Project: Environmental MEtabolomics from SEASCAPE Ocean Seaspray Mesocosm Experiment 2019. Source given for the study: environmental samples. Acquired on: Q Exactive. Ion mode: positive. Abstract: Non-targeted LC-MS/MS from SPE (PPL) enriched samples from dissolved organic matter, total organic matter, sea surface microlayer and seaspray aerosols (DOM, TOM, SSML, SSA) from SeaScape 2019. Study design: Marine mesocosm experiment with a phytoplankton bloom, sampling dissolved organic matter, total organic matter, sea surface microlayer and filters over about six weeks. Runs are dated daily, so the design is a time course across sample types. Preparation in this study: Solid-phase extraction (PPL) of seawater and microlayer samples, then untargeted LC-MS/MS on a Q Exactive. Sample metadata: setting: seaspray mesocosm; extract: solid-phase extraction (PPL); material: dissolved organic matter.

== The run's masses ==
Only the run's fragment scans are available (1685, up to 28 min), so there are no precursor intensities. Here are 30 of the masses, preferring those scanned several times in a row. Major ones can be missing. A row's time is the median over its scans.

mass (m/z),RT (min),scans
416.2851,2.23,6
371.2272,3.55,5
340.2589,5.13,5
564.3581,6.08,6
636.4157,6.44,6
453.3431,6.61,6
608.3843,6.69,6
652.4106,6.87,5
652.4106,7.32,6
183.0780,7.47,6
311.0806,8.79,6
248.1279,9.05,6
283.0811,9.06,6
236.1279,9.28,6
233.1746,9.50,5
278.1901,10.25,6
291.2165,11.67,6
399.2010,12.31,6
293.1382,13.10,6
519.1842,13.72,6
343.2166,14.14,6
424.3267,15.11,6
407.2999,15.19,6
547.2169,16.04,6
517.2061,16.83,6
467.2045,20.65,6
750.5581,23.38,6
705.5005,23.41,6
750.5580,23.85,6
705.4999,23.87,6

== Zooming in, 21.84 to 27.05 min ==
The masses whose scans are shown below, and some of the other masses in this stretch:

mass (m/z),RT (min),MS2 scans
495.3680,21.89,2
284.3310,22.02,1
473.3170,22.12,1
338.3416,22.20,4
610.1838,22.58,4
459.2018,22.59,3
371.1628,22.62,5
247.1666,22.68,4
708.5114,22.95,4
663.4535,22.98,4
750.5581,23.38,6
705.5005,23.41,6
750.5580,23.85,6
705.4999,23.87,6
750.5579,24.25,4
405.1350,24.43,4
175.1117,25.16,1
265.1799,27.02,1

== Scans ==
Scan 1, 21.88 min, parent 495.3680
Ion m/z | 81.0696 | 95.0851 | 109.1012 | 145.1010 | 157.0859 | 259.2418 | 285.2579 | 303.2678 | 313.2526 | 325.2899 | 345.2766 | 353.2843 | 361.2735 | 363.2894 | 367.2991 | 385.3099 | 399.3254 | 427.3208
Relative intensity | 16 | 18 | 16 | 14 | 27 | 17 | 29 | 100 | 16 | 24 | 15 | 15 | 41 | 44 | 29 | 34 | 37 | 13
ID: Ion C29H51O6+, likely [M+H]+ of C29H50O6; structure open. Estimated probability 0.93.
Assigned peaks:
  427.3208 C28H43O3+
  399.3254 C27H43O2+
  385.3099 C26H41O2+
  367.2991 C26H39O+
  363.2894 C23H39O3+
  361.2735 C23H37O3+
  303.2678 C21H35O+
  285.2579 C21H33+
  259.2418 C19H31+
  157.0859 C8H13O3+
  145.1010 C11H13+
  109.1012 C8H13+
  95.0851 C7H11+
  81.0696 C6H9+

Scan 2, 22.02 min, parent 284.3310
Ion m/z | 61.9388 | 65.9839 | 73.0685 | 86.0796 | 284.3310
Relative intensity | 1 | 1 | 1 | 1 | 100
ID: Ion formula probably C19H42N+.

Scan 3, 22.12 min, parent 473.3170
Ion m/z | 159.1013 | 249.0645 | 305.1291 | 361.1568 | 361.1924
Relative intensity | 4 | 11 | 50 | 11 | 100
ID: Ion C29H46O3P+, likely [M+H]+ of C29H45O3P; structure open. Estimated probability 0.72.
Assigned peaks:
  361.1924 C21H30O3P+
  305.1291 C17H22O3P+

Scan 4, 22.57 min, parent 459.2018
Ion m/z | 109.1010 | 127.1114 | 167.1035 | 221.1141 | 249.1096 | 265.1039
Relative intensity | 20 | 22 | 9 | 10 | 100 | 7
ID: Ion C20H36NaO8S+, likely [M+Na]+ of C20H36O8S; structure open. Estimated probability 0.97.
Assigned peaks:
  265.1039 C12H18NaO5+
  249.1096 C12H18NaO4+
  221.1141 C11H18NaO3+
  167.1035 C8H16NaO2+
  127.1114 C8H15O+
  109.1010 C8H13+

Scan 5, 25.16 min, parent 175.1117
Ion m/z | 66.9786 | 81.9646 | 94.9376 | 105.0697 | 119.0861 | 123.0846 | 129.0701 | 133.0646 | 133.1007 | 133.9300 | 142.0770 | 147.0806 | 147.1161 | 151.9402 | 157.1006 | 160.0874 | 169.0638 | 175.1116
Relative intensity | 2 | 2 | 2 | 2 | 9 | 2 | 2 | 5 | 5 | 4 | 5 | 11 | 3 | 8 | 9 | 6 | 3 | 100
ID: The ion is C12H15O+. Estimated probability 1.00.
Assigned peaks:
  175.1116 C12H15O+ precursor
  160.0874 C11H12O+•
  157.1006 C12H13+ (loss of H2O)
  147.1161 C11H15+ (loss of CO)
  147.0806 C10H11O+ (loss of C2H4)
  142.0770 C11H10+•
  133.1007 C10H13+ (loss of C2H2O)
  133.0646 C9H9O+ (loss of C3H6)
  129.0701 C10H9+ (loss of C2H6O)
  119.0861 C9H11+ (loss of C3H4O)
  105.0697 C8H9+ (loss of C4H6O)

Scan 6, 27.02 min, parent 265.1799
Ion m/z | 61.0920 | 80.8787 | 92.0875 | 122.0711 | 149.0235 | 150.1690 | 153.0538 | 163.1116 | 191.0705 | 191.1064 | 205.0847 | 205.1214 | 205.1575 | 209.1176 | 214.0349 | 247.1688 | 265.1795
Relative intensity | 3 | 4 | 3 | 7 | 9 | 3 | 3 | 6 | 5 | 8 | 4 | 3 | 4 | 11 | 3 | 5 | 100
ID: Ion formula probably C16H25O3+.

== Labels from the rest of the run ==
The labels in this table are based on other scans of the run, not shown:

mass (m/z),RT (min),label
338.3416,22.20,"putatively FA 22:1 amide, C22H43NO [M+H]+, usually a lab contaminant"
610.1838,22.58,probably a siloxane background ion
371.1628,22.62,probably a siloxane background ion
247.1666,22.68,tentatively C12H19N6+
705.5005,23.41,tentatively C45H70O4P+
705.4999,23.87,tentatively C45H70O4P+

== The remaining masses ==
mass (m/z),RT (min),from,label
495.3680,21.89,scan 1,probably C29H50O6 [M+H]+
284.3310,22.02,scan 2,tentatively C19H42N+
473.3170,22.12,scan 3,probably C29H45O3P [M+H]+
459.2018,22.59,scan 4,probably C20H36O8S [M+Na]+
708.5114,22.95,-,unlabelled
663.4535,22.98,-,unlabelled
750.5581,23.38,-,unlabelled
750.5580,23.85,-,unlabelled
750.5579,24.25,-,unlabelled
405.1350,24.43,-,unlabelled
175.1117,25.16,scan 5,C12H15O+
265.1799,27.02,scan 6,tentatively C16H25O3+